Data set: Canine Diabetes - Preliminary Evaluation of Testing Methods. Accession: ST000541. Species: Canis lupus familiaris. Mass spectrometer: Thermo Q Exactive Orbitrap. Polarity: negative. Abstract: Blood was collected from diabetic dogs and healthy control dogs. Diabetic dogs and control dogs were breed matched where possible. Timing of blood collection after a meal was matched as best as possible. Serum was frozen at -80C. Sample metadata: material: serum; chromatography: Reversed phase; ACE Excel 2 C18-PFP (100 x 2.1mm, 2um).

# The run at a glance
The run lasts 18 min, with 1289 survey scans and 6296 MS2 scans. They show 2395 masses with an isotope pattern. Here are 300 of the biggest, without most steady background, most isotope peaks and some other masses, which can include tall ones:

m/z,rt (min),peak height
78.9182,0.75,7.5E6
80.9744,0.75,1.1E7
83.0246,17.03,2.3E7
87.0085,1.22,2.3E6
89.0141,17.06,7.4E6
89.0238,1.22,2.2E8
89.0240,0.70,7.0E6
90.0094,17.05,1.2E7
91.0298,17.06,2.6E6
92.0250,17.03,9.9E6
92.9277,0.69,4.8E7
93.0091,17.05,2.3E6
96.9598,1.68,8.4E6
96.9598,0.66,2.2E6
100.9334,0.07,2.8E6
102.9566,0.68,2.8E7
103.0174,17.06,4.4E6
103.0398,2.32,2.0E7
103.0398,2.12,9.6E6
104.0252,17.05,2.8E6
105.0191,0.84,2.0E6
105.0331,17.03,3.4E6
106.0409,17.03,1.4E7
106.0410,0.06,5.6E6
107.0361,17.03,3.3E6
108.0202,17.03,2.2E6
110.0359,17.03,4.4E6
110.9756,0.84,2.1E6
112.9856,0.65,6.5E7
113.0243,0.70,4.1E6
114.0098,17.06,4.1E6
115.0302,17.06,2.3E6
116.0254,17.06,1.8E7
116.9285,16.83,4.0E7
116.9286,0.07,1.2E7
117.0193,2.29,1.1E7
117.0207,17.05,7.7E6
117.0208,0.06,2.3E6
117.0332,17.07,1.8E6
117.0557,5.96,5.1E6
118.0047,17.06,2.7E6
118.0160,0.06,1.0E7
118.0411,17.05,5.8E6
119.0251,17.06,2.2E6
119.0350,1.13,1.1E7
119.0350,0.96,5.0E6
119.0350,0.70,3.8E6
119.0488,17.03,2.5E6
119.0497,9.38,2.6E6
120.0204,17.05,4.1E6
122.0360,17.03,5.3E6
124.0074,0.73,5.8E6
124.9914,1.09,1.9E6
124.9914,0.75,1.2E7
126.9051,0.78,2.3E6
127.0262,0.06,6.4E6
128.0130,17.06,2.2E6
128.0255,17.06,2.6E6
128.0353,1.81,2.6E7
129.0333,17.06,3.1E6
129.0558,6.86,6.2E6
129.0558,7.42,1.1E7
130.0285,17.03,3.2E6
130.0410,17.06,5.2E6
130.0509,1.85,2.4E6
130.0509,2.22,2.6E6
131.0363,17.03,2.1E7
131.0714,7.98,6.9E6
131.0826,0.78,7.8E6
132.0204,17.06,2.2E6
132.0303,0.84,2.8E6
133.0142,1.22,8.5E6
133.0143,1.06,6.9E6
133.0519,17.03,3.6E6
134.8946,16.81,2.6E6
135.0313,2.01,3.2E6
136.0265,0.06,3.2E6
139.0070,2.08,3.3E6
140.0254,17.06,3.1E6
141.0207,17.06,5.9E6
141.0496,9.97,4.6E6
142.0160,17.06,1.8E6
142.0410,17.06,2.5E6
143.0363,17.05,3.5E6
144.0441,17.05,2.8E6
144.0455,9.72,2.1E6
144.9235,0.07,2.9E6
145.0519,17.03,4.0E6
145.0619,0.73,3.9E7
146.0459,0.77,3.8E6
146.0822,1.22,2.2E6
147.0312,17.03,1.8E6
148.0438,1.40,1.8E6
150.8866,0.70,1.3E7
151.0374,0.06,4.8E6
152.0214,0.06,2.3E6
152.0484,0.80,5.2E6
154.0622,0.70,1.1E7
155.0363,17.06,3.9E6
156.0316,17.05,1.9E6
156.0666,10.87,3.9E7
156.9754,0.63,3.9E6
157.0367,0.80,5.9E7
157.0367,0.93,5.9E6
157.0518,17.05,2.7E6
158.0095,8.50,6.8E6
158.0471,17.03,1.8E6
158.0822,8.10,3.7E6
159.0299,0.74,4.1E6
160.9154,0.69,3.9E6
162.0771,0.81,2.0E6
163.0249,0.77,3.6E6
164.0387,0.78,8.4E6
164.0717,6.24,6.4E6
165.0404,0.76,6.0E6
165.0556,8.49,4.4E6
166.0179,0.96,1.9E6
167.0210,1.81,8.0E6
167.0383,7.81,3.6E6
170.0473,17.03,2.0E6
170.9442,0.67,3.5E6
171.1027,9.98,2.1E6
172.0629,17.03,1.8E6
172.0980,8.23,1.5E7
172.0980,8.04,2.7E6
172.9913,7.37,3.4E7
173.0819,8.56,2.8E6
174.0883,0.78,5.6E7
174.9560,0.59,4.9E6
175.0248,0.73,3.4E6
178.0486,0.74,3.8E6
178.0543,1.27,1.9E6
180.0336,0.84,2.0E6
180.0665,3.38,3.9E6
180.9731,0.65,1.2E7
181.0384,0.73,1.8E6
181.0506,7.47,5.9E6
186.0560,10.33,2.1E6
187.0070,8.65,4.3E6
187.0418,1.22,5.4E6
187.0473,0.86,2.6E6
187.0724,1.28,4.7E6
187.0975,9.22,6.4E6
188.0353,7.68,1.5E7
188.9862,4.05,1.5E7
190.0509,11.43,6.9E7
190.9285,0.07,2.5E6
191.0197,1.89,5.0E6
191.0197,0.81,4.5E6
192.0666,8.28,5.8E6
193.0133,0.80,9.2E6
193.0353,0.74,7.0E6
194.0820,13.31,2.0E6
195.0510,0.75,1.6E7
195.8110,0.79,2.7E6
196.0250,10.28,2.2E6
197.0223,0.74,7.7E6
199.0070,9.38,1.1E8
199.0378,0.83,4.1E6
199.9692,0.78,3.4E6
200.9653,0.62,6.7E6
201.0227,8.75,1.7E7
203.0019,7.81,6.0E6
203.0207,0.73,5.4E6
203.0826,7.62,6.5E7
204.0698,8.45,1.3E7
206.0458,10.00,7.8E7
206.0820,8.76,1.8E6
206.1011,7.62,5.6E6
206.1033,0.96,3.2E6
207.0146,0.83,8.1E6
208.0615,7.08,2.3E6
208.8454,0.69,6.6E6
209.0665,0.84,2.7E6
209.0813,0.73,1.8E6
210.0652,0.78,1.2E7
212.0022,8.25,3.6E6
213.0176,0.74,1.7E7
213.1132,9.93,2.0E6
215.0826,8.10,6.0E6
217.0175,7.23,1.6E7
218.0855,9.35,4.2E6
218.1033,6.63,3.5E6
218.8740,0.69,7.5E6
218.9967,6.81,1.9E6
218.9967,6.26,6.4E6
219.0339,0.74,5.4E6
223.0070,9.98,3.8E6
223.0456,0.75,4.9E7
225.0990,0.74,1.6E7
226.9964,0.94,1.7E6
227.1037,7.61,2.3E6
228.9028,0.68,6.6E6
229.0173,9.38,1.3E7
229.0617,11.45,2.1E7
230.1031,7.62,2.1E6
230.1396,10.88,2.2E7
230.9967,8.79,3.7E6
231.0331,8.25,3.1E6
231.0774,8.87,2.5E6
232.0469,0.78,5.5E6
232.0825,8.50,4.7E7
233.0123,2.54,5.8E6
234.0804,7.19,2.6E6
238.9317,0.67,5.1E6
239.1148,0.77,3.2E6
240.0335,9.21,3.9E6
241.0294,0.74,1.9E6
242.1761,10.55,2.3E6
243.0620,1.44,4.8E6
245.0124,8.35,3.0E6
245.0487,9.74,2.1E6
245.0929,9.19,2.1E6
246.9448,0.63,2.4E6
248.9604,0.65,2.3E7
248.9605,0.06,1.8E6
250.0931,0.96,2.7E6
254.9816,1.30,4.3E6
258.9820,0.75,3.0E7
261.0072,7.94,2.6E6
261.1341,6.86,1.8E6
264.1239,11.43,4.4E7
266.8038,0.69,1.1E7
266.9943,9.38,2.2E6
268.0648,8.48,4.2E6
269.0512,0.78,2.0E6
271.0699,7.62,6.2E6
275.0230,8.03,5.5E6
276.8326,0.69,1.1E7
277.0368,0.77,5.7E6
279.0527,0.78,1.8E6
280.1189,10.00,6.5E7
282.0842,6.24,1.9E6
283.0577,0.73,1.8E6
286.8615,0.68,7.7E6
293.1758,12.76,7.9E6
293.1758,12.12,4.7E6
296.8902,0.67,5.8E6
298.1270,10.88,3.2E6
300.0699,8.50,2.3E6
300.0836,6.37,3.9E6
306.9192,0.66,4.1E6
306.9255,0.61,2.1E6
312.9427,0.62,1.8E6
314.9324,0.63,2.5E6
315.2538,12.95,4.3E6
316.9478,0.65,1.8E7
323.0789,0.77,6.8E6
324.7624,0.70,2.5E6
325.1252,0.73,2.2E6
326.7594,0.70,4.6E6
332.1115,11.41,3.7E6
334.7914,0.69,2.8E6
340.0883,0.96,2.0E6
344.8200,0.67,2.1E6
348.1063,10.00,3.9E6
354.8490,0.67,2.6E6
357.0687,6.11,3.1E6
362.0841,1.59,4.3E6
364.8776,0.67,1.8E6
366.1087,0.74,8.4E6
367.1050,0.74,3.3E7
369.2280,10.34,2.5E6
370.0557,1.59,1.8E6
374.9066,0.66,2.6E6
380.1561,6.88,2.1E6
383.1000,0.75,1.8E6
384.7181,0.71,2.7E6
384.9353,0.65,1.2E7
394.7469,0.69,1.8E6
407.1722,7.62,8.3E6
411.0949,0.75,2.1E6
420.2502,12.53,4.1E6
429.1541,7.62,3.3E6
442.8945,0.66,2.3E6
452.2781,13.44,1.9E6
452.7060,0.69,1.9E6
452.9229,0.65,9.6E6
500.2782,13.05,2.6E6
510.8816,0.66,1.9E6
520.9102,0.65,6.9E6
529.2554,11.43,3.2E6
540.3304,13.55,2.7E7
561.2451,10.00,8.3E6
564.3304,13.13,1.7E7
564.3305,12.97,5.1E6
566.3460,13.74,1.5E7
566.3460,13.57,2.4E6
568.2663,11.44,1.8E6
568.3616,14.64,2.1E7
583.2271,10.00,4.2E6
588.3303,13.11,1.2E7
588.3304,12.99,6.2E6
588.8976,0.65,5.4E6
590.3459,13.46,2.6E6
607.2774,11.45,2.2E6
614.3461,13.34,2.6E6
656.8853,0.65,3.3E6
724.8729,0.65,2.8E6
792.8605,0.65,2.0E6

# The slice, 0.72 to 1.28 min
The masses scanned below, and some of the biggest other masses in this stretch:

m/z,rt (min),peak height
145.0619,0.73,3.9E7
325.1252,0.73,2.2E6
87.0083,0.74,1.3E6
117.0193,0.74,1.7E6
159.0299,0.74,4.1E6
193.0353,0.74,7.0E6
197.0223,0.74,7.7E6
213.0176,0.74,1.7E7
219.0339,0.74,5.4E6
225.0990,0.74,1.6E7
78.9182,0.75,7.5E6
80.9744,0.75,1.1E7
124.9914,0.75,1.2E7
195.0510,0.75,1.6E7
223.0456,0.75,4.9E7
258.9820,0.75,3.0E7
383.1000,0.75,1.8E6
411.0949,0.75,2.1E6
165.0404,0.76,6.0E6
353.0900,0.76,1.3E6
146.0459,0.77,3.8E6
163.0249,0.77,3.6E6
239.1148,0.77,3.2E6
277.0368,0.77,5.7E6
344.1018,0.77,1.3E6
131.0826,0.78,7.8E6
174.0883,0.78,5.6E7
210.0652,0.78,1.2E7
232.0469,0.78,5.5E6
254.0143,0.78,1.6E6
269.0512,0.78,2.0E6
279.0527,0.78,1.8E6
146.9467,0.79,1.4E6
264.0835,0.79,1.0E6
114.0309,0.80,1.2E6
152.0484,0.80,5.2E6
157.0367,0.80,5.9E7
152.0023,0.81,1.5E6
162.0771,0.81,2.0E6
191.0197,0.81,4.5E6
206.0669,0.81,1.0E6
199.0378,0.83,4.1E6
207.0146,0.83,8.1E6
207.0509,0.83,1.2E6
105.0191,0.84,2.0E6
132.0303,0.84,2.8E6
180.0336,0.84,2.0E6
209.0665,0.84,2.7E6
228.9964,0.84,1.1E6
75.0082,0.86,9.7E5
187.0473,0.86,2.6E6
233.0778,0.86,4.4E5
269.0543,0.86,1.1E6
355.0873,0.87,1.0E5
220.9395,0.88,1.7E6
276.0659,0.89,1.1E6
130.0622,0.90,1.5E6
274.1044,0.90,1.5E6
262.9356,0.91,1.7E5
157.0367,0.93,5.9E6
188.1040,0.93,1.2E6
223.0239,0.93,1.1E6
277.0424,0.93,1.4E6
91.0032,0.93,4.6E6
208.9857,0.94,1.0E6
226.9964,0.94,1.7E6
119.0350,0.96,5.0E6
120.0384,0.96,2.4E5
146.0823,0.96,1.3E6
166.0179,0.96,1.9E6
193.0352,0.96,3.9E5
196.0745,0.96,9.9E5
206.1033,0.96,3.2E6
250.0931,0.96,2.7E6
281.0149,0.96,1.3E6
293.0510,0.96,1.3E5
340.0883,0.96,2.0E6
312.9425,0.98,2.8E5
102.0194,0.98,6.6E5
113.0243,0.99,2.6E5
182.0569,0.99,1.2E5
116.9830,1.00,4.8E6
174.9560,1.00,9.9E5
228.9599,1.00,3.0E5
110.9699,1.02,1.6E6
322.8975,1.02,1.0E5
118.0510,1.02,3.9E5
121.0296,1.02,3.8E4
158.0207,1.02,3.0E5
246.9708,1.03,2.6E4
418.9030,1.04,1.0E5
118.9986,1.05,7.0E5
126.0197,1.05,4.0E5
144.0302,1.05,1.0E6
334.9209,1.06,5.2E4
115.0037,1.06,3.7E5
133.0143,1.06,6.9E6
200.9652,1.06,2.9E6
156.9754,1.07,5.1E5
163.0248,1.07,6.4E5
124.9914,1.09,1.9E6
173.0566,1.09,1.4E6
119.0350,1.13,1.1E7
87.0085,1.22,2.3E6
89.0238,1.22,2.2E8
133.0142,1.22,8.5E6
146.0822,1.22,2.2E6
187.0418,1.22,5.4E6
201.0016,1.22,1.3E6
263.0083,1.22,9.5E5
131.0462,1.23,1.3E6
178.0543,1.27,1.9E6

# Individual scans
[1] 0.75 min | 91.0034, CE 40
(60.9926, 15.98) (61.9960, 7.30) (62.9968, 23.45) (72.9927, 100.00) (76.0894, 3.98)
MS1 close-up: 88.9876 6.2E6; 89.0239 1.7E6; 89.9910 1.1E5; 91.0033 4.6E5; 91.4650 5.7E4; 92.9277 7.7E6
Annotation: Mass differences fit H2O to 72.9927, CH2O to 60.9926.

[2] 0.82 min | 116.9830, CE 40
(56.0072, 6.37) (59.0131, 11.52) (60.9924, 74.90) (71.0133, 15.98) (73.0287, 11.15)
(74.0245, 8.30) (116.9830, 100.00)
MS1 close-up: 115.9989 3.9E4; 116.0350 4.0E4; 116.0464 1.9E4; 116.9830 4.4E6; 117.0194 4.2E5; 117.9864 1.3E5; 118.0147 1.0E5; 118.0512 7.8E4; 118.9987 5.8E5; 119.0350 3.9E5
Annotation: C3HO5-; most likely C3H2O5 as [M-H]-. No structure assigned.
Candidates for C3H2O5 [M-H]-, with the chance of each:
O=C1OC(=O)C(O)O1 (in silico) (0.15)
carboxy 2-oxoacetate, O=CC(=O)OC(=O)O (0.12)
something else (0.73)
Assigned peaks:
60.9924 CHO3- (loss of C2O2)
116.9830 precursor

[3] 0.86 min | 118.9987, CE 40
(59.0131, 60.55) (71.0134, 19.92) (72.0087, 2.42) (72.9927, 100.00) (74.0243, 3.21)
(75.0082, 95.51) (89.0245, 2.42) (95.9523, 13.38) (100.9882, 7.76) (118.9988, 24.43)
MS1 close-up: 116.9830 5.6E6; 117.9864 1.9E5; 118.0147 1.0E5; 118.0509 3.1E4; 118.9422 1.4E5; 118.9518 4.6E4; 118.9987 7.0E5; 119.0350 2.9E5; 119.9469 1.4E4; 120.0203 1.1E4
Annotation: Ion formula C3H3O5-; adduct and structure open.
Assigned peaks:
72.9927 C2HO3- (loss of CH2O2)
75.0082 C2H3O3- (loss of CO2)
100.9882 C3HO4- (loss of H2O)
118.9988 precursor

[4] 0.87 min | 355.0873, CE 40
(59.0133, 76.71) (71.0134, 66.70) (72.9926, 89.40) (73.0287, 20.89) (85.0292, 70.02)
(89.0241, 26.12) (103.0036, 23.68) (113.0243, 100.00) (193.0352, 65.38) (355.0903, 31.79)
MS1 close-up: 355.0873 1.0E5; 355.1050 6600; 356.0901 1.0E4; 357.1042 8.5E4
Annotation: C12H19O12-; most likely C12H20O12 as [M-H]-. No structure assigned.
Assigned peaks:
59.0133 C2H3O2-
71.0134 C3H3O2-
72.9926 C2HO3-
73.0287 C3H5O2-
85.0292 C4H5O2-
89.0241 C3H5O3-
103.0036 C3H3O4-
113.0243 C5H5O3-
193.0352 C6H9O7-
355.0903 precursor

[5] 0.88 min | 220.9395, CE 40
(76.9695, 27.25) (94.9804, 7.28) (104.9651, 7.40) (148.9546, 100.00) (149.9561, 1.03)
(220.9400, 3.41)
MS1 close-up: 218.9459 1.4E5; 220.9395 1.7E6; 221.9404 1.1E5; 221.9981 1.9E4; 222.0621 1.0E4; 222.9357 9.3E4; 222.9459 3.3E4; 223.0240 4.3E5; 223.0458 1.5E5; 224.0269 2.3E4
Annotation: Likely inorganic or metal-containing ion.

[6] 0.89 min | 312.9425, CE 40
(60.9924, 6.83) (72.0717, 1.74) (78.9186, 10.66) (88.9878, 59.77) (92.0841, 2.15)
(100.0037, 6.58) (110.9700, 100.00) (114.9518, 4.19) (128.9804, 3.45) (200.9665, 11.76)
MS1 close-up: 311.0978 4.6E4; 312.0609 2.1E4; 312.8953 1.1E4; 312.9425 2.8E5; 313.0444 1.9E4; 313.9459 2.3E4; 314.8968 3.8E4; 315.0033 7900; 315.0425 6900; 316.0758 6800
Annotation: Likely inorganic or metal-containing ion.

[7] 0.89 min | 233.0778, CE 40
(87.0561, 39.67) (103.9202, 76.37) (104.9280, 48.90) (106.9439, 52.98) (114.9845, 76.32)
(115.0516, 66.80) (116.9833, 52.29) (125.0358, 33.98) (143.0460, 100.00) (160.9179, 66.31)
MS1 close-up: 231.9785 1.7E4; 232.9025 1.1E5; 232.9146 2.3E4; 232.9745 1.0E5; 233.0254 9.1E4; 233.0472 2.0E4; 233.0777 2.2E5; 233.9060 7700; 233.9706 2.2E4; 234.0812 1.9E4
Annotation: C8H13N2O6-; most likely C8H14N2O6 as [M-H]-. No structure assigned. Some main peaks are unassigned, so the spectrum may be mixed. The spectrum may be mixed.

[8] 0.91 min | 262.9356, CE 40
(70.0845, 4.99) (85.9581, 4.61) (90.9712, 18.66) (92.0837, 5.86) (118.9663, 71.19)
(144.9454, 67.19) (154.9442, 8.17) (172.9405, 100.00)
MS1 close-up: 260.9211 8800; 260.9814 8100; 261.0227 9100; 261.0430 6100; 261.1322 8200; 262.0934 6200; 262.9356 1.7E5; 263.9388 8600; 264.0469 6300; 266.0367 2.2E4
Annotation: Likely inorganic or metal-containing ion.

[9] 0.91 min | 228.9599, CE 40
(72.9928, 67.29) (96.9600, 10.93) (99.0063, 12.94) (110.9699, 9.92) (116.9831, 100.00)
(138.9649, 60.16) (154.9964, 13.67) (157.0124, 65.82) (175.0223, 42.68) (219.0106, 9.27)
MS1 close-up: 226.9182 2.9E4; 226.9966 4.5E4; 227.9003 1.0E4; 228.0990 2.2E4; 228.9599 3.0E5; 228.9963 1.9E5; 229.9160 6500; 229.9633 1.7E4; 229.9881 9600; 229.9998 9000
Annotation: Likely inorganic or metal-containing ion. This scan alone may not settle the call.

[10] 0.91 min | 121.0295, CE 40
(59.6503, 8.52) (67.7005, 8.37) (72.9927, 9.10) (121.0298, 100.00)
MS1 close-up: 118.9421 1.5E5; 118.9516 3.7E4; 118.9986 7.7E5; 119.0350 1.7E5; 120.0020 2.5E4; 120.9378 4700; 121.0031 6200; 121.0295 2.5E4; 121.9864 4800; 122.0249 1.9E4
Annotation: Tentative composition C7H5O2-. Possibly formed in the source.

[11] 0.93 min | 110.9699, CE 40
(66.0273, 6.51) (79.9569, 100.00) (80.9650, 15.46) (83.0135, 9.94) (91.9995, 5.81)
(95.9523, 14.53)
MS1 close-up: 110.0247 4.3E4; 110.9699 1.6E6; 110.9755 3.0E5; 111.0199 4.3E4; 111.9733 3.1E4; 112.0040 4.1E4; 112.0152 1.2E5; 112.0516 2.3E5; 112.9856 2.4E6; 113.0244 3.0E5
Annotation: Likely inorganic or metal-containing ion.

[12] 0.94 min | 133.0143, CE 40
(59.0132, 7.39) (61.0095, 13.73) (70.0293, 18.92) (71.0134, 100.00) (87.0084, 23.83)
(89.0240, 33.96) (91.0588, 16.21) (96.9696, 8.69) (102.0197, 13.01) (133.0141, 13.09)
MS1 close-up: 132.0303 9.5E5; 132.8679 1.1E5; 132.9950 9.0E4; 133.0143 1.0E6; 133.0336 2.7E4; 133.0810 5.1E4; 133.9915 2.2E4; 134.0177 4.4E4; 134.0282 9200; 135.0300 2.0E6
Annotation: Ion formula C4H5O5-; adduct and structure open.
Assigned peaks:
59.0132 C2H3O2- (loss of C2H2O3)
71.0134 C3H3O2- (loss of CH2O3)
87.0084 C3H3O3- (loss of CH2O2)
89.0240 C3H5O3- (loss of CO2)
133.0141 precursor

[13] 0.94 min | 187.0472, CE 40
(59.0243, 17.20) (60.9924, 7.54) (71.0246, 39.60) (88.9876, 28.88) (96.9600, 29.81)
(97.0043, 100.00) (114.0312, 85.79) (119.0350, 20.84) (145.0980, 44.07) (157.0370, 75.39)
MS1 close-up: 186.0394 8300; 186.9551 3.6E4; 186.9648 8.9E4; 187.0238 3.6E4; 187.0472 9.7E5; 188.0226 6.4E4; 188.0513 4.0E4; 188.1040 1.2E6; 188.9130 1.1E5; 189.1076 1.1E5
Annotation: C5H7N4O4-; most likely C5H8N4O4 as [M-H]-. No structure assigned.
Candidates for C5H8N4O4 [M-H]-, with the chance of each:
1-(2,5-dioxoimidazolidin-4-yl)-3-(hydroxymethyl)urea, O=C(NCO)NC1NC(=O)NC1=O (0.35)
[3-(hydroxymethyl)-2,5-dioxoimidazolidin-4-yl]urea, NC(=O)NC1C(=O)NC(=O)N1CO (0.11)
something else (0.54)
Assigned peaks:
60.9924 CHO3-
71.0246 C2H3N2O-
88.9876 C2HO4- (loss of C3H6N4)
97.0043 C3HN2O2- (loss of C2H6N2O2)
114.0312 C3H4N3O2- (loss of C2H3NO2)
157.0370 C4H5N4O3- (loss of CH2O)

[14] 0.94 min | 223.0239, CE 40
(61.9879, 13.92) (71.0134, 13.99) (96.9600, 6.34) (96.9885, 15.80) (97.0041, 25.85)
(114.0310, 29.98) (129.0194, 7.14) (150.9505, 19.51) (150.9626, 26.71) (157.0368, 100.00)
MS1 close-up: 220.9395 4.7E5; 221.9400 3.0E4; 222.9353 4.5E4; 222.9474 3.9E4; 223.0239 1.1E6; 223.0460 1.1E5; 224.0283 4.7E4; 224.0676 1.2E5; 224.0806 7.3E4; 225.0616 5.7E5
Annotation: Ion formula C5H8ClN4O4-; adduct and structure open. Another ion of the same compound would help confirm this.
Assigned peaks:
71.0134 C3H3O2-
97.0041 C3HN2O2-
114.0310 C3H4N3O2-
157.0368 C4H5N4O3- (loss of CH3ClO)

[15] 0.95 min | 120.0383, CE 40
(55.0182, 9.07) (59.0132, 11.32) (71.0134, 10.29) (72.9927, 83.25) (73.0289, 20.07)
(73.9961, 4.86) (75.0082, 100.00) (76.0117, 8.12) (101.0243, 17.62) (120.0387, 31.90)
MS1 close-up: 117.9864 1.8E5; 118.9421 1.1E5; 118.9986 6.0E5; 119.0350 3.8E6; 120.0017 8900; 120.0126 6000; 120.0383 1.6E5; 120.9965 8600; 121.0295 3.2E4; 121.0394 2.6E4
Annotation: [M-H]- of C4H8O4; a weak lead is 4-Deoxythreonic acid, CC(O)C(O)C(=O)O or something close to it. Likely class: Organooxygen compounds. What was isolated is the M+1 isotope of that ion.

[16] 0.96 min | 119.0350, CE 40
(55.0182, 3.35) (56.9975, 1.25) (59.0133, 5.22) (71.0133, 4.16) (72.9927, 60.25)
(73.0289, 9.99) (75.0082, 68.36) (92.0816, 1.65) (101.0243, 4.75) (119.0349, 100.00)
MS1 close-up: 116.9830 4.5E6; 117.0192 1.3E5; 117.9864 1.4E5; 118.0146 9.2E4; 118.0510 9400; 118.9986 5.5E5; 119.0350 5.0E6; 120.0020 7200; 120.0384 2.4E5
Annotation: Ion formula C4H7O4-; adduct and structure open. Likely class: Organooxygen compounds.
Assigned peaks:
55.0182 C3H3O- (loss of CH2O2 + H2O)
59.0133 C2H3O2- (loss of C2H4O2)
71.0133 C3H3O2- (loss of CH4O2)
72.9927 C2HO3- (loss of C2H6O)
73.0289 C3H5O2- (loss of CH2O2)
75.0082 C2H3O3- (loss of C2H4O)
101.0243 C4H5O3- (loss of H2O)
119.0349 precursor

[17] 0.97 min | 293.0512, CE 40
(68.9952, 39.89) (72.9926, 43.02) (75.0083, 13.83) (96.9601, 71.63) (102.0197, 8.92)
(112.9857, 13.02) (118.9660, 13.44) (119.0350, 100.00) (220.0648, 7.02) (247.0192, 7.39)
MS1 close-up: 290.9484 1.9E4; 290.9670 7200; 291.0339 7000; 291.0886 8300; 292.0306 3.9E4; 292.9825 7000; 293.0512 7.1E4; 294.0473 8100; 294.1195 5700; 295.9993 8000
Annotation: No confident match or formula.

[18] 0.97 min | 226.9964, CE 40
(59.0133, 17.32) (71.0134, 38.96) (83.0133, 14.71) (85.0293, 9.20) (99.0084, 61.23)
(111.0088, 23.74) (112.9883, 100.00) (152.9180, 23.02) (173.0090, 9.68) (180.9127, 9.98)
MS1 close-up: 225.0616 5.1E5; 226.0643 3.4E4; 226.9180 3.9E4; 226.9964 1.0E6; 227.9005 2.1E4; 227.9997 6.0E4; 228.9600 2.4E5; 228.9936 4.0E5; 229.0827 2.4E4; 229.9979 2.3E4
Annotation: C6H8ClO7-; most likely C6H8O7 as [M+Cl]-. No structure assigned. Another ion of the same compound would help confirm this.
Assigned peaks:
59.0133 C2H3O2-
71.0134 C3H3O2-
83.0133 C4H3O2-
85.0293 C4H5O2-
99.0084 C4H3O3-
111.0088 C5H3O3-
112.9883 C4HO4-
173.0090 C6H5O6-

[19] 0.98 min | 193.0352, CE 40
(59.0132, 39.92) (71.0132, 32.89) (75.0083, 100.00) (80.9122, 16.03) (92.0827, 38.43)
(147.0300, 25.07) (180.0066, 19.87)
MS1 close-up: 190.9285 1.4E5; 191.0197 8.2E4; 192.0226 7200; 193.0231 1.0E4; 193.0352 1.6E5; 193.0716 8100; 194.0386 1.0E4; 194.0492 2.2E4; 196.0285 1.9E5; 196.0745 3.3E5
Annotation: Ion formula C6H9O7-; adduct and structure open.
Assigned peaks:
59.0132 C2H3O2-
71.0132 C3H3O2-
75.0083 C2H3O3-
147.0300 C5H7O5- (loss of CH2O2)

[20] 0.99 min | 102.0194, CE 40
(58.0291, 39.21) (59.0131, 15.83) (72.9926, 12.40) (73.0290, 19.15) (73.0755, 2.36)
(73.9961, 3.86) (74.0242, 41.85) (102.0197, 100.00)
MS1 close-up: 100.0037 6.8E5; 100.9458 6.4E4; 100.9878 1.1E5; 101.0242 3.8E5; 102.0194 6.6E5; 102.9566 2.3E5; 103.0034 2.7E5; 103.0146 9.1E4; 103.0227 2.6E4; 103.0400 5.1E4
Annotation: C3H4NO3-; most likely C3H5NO3 as [M-H]-. No structure assigned. Likely class: Carboxylic acids and derivatives.
Candidates for C3H5NO3 [M-H]-, with the chance of each:
N-formylglycine, O=CNCC(=O)O (0.22)
N-formyl-N-hydroxyacetamide, CC(=O)N(O)C=O (0.04)
N-formyl-2-hydroxyacetamide, O=CNC(=O)CO (0.04)
something else (0.70)
Assigned peaks:
58.0291 C2H4NO- (loss of CO2)
59.0131 C2H3O2- (loss of HNCO)
72.9926 C2HO3- (loss of CH3N)
74.0242 C2H4NO2- (loss of CO)
102.0197 precursor

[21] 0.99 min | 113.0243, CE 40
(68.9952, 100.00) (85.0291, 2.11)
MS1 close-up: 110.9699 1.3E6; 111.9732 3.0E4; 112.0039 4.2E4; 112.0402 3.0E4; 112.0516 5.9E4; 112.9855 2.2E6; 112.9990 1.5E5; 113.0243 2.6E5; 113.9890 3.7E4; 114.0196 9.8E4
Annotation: C5H5O3-; most likely C5H6O3 as [M-H]-. No structure assigned. Some main peaks are unassigned, so the spectrum may be mixed. The spectrum may be mixed.

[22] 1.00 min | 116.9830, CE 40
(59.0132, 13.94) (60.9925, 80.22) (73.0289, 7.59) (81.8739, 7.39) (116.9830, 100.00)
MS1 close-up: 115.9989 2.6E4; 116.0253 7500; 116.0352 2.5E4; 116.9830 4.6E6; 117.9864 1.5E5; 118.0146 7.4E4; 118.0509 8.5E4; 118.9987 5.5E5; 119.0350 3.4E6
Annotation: C3HO5-; most likely C3H2O5 as [M-H]-. No structure assigned.
Candidates for C3H2O5 [M-H]-, with the chance of each:
O=C1OC(=O)C(O)O1 (in silico) (0.15)
carboxy 2-oxoacetate, O=CC(=O)OC(=O)O (0.12)
something else (0.73)
Assigned peaks:
60.9925 CHO3- (loss of C2O2)
116.9830 precursor

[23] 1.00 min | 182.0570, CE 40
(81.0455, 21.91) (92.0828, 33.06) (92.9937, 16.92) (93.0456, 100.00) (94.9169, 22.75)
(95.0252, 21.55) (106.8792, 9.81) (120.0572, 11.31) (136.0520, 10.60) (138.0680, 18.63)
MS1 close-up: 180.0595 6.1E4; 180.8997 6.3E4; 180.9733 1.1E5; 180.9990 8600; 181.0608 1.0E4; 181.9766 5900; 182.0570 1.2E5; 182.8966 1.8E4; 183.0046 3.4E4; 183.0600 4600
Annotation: Ion formula C7H8N3O3-; adduct and structure open.
Assigned peaks:
81.0455 C4H5N2-
93.0456 C5H5N2- (loss of C2H3NO3)
95.0252 C4H3N2O- (loss of C3H5NO2)
120.0572 C6H6N3- (loss of CH2O3)
136.0520 C6H6N3O- (loss of CH2O2)
138.0680 C6H8N3O- (loss of CO2)

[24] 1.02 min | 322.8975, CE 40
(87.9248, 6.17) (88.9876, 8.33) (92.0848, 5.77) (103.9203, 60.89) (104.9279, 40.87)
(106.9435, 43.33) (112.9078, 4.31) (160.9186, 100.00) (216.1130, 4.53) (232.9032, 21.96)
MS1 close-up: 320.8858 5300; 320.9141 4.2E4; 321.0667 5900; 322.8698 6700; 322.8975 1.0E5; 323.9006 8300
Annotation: Likely inorganic or metal-containing ion.

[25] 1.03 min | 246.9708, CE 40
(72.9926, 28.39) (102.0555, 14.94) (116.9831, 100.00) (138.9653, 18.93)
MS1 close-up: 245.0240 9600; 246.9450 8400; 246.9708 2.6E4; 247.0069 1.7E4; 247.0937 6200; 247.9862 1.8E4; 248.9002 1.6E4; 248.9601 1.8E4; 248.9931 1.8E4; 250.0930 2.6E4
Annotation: Likely inorganic or metal-containing ion. The spectrum may be mixed.

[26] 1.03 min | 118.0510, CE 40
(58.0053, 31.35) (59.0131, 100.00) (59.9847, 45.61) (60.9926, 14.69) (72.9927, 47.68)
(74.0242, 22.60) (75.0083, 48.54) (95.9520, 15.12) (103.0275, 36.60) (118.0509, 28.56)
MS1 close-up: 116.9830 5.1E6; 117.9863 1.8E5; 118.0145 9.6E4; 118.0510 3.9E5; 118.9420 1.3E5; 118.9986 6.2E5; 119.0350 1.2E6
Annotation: C4H8NO3-; most likely C4H9NO3 as [M-H]-. No structure assigned.
Assigned peaks:
59.0131 C2H3O2- (loss of C2H5NO)
60.9926 CHO3- (loss of C3H7N)
72.9927 C2HO3- (loss of C2H7N)
74.0242 C2H4NO2- (loss of C2H4O)
75.0083 C2H3O3- (loss of C2H5N)
118.0509 precursor

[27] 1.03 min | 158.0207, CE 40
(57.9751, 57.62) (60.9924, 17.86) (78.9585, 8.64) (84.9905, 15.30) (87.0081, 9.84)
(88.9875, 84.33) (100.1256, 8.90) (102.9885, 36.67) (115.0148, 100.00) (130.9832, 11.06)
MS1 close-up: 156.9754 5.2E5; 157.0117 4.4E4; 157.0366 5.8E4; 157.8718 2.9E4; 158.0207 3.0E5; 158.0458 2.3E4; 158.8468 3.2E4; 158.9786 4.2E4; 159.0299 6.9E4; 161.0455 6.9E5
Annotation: C4H4N3O4-; most likely C4H5N3O4 as [M-H]-. No structure assigned.
Candidates for C4H5N3O4 [M-H]-, with the chance of each:
(2,5-dioxoimidazolidin-4-yl) carbamate, NC(=O)OC1NC(=O)NC1=O (0.07)
dihydro-5-azaorotic acid, O=C1NC(=O)NC(C(=O)O)N1 (0.04)
something else (0.89)
Assigned peaks:
60.9924 CHO3- (loss of C3H3N3O)
87.0081 C3H3O3- (loss of CHN3O)
88.9875 C2HO4- (loss of C2H3N3)
115.0148 C3H3N2O3- (loss of HNCO)

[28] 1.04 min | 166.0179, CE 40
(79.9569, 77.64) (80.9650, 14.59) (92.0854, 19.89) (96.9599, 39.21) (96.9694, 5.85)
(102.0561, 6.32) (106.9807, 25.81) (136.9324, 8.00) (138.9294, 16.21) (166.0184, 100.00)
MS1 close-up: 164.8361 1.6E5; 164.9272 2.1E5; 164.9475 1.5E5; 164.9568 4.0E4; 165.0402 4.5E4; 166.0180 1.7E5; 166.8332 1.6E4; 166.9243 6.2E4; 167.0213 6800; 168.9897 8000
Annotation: [M-H]- of C4H9NO4S; best candidate, uncertain: N-Acetyltaurine, CC(=O)NCCS(=O)(=O)O. Likely class: Organic sulfonic acids and derivatives.
Candidates for C4H9NO4S [M-H]-, with the chance of each:
N-Acetyltaurine, CC(=O)NCCS(=O)(=O)O (0.68)
something else (0.32)
Assigned peaks:
80.9650 HO3S- (loss of C4H7NO)
96.9599 HO4S- (loss of C4H7N)
102.0561 C4H8NO2- (loss of O2S)
106.9807 C2H3O3S- (loss of C2H5NO)
166.0184 precursor

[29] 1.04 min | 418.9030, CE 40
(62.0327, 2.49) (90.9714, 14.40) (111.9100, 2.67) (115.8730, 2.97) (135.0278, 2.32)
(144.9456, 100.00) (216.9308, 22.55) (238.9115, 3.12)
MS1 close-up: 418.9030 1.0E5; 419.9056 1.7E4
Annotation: Likely inorganic or metal-containing ion.

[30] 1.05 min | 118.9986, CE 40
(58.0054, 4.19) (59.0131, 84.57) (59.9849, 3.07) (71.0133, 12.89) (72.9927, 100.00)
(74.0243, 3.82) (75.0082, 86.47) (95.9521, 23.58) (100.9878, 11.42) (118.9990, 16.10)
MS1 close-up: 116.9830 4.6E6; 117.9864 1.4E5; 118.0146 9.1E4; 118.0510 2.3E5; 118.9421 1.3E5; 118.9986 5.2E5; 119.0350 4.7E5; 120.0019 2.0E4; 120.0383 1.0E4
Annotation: Ion formula C3H3O5-; adduct and structure open.
Assigned peaks:
72.9927 C2HO3- (loss of CH2O2)
75.0082 C2H3O3- (loss of CO2)
100.9878 C3HO4- (loss of H2O)
118.9990 precursor

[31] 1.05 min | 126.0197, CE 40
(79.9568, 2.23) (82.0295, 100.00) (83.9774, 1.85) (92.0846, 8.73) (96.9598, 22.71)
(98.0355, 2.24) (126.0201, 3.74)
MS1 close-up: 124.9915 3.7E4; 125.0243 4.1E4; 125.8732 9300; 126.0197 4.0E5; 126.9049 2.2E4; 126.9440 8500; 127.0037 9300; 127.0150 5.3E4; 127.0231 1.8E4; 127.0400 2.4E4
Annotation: C5H4NO3-; most likely C5H5NO3 as [M-H]-. No structure assigned.
Assigned peaks:
82.0295 C4H4NO- (loss of CO2)
126.0201 precursor

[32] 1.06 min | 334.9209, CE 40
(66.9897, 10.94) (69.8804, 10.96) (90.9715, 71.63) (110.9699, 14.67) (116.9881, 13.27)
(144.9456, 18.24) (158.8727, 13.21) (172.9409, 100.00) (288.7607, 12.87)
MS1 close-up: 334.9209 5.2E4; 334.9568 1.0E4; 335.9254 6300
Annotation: Likely inorganic or metal-containing ion.

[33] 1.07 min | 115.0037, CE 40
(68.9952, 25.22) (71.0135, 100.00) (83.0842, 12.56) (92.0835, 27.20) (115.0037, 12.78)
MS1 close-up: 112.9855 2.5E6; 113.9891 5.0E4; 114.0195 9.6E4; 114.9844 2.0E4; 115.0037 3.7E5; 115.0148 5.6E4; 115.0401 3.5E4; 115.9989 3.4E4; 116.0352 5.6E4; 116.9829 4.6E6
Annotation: Ion formula C4H3O4-; adduct and structure open.
Assigned peaks:
71.0135 C3H3O2- (loss of CO2)
115.0037 precursor

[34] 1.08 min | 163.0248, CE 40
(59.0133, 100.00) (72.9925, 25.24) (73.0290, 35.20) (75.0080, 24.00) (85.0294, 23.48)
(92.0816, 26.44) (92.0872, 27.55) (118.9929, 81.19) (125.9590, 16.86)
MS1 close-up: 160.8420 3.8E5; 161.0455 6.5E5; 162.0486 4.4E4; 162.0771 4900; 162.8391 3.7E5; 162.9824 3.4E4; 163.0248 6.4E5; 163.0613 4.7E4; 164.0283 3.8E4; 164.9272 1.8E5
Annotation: Ion formula C5H7O6-; adduct and structure open.
Assigned peaks:
59.0133 C2H3O2-
72.9925 C2HO3- (loss of C3H6O3)
73.0290 C3H5O2- (loss of C2H2O4)
75.0080 C2H3O3- (loss of C3H4O3)
85.0294 C4H5O2- (loss of CH2O4)

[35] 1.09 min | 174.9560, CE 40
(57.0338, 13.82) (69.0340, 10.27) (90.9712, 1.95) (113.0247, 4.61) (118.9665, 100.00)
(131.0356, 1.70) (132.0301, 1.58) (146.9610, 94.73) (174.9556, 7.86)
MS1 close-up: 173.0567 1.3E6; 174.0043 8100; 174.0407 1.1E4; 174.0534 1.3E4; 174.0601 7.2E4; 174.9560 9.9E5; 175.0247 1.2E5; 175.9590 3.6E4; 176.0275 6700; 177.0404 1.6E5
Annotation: Reads as calcium adduct ion (CaC3H3O6-).

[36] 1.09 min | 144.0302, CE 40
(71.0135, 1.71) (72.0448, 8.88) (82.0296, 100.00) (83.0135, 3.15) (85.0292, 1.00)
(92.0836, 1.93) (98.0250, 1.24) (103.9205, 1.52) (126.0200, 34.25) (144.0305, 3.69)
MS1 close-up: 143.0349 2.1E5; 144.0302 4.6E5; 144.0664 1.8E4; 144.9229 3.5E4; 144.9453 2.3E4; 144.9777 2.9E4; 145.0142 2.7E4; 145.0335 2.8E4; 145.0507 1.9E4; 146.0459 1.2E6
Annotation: Ion formula C5H6NO4-; adduct and structure open.
Assigned peaks:
72.0448 C3H6NO- (loss of C2O3)
82.0296 C4H4NO- (loss of CH2O3)
126.0200 C5H4NO3- (loss of H2O)
144.0305 precursor

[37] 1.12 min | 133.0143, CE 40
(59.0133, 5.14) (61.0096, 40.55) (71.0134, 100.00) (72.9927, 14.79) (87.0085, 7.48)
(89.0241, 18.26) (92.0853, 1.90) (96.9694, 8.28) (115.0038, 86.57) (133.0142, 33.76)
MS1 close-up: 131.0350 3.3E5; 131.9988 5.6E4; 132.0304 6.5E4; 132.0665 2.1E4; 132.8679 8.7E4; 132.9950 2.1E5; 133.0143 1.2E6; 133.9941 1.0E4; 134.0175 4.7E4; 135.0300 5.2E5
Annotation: Ion formula C4H5O5-; adduct and structure open.
Assigned peaks:
59.0133 C2H3O2- (loss of C2H2O3)
71.0134 C3H3O2- (loss of CH2O3)
72.9927 C2HO3- (loss of C2H4O2)
87.0085 C3H3O3- (loss of CH2O2)
89.0241 C3H5O3- (loss of CO2)
115.0038 C4H3O4- (loss of H2O)
133.0142 precursor

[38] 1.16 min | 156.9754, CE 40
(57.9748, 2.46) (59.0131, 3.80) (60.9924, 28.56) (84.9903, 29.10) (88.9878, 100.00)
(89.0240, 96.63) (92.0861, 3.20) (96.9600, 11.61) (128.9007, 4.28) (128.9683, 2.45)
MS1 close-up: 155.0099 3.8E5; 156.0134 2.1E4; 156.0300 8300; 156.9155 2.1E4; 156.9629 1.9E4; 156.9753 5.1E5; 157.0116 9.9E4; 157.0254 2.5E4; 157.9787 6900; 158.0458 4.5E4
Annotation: Reads as magnesium adduct ion (MgC5H2O3Na-).

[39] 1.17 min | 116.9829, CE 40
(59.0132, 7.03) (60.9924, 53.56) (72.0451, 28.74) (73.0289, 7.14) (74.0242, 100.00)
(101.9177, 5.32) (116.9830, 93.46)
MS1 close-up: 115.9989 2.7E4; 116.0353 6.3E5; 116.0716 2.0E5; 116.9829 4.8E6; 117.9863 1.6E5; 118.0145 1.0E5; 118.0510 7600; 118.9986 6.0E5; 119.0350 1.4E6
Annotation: C3HO5-; most likely C3H2O5 as [M-H]-. No structure assigned.

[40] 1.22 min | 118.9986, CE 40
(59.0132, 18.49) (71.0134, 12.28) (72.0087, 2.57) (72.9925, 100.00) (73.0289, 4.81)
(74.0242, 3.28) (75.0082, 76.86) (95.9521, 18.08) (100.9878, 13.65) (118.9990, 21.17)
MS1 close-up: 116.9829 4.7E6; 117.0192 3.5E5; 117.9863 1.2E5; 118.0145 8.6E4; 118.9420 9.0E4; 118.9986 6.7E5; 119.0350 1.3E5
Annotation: Ion formula C3H3O5-; adduct and structure open.
Assigned peaks:
72.9925 C2HO3- (loss of CH2O2)
75.0082 C2H3O3- (loss of CO2)
100.9878 C3HO4- (loss of H2O)
118.9990 precursor

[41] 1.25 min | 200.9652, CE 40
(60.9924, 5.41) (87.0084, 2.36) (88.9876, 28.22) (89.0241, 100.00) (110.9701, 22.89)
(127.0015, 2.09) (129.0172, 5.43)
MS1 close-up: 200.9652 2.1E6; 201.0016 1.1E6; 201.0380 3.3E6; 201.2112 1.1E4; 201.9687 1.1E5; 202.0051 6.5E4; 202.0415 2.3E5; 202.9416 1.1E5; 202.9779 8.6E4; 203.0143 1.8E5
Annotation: Likely inorganic or metal-containing ion. This scan alone may not settle the call. The spectrum may be mixed.

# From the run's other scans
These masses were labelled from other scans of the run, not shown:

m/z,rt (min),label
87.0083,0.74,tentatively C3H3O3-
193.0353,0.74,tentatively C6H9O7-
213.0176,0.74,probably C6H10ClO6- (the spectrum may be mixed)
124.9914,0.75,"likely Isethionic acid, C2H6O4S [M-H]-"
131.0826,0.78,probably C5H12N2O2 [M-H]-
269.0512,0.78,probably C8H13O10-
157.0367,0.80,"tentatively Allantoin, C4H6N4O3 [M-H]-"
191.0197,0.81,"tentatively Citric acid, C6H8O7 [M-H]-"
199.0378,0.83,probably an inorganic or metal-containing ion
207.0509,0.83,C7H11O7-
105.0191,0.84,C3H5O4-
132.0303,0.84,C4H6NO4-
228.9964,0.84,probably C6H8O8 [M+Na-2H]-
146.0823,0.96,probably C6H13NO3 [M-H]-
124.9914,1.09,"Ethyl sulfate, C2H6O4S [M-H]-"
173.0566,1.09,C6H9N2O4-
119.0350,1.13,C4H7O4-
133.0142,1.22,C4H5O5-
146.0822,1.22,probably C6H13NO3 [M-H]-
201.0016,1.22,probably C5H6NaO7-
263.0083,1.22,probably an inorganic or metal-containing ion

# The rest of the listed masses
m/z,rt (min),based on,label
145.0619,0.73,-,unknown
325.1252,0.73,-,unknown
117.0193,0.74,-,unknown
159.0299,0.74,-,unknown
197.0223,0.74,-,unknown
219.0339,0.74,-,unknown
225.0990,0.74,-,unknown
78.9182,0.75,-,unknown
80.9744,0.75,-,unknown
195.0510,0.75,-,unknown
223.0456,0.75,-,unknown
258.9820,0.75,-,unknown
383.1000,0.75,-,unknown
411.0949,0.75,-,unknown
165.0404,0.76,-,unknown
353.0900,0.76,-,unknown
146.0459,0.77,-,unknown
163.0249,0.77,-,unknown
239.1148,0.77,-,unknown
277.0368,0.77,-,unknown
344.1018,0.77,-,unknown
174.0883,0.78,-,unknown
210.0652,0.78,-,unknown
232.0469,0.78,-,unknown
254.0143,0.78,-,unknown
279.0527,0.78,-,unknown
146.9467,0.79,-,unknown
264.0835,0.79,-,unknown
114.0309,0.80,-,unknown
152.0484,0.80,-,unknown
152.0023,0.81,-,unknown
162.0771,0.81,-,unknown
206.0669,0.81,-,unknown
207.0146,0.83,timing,probably [M-H]- of the molecule that gives 228.9964 (C6H8O8)
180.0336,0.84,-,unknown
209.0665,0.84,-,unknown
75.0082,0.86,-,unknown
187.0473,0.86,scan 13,probably C5H8N4O4 [M-H]-
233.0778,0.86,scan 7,probably C8H14N2O6 [M-H]- (the spectrum may be mixed)
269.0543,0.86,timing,probably [M+Cl]- of the molecule that gives 233.0778 (C8H14N2O6)
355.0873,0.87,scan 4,probably C12H20O12 [M-H]-
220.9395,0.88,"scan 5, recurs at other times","probably an inorganic or metal-containing ion (perhaps background, or a peak's tail)"
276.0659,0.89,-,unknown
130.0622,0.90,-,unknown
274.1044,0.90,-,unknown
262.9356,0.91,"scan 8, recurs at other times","probably an inorganic or metal-containing ion (perhaps background, or a peak's tail)"
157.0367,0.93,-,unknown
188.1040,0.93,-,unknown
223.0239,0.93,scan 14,probably C5H8ClN4O4-
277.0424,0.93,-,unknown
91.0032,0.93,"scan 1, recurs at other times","unknown (perhaps background, or a peak's tail)"
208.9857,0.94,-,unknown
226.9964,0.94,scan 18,probably C6H8O7 [M+Cl]-
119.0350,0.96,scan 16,C4H7O4-
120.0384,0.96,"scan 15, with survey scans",probably an isotope peak of 119.0350
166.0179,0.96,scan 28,"tentatively N-Acetyltaurine, C4H9NO4S [M-H]-"
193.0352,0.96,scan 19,C6H9O7-
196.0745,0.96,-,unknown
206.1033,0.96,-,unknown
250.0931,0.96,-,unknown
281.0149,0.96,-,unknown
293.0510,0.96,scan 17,unknown
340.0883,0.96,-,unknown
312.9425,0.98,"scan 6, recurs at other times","probably an inorganic or metal-containing ion (perhaps background, or a peak's tail)"
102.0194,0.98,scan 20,probably C3H5NO3 [M-H]-
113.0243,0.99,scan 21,probably C5H6O3 [M-H]- (the spectrum may be mixed)
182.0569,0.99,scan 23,C7H8N3O3-
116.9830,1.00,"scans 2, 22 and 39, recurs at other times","probably C3H2O5 [M-H]- (perhaps background, or a peak's tail)"
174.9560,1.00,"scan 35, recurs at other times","probably a calcium adduct ion (perhaps background, or a peak's tail)"
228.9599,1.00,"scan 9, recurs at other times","probably an inorganic or metal-containing ion (perhaps background, or a peak's tail)"
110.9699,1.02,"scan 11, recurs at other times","probably an inorganic or metal-containing ion (perhaps background, or a peak's tail)"
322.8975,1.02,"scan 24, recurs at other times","probably an inorganic or metal-containing ion (perhaps background, or a peak's tail)"
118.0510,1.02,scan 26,probably C4H9NO3 [M-H]-
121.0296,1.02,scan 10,tentatively C7H5O2-
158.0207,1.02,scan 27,probably C4H5N3O4 [M-H]-
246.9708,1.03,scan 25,probably an inorganic or metal-containing ion
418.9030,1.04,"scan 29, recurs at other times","probably an inorganic or metal-containing ion (perhaps background, or a peak's tail)"
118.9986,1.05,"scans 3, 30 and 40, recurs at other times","C3H3O5- (perhaps background, or a peak's tail)"
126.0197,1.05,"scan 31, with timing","C5H4NO3-, probably an in-source fragment of the molecule that gives 144.0302 (C5H6NO4-)"
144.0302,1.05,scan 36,C5H6NO4-
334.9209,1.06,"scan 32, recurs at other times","probably an inorganic or metal-containing ion (perhaps background, or a peak's tail)"
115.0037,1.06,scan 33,C4H3O4-
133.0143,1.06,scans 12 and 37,C4H5O5-
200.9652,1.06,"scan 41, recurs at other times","probably an inorganic or metal-containing ion (perhaps background, or a peak's tail)"
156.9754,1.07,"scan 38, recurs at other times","probably a magnesium adduct ion (perhaps background, or a peak's tail)"
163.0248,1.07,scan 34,C5H7O6-
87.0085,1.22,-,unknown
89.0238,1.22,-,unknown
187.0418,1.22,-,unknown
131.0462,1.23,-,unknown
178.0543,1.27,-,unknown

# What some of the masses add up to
- At 0.84 min, 2 masses probably come from one molecule, C6H8O8: 228.9964 [M+Na-2H]- and 207.0146 [M-H]-.
- At 0.86 min, 2 masses probably come from one molecule, C8H14N2O6: 233.0778 [M-H]- and 269.0543 [M+Cl]-.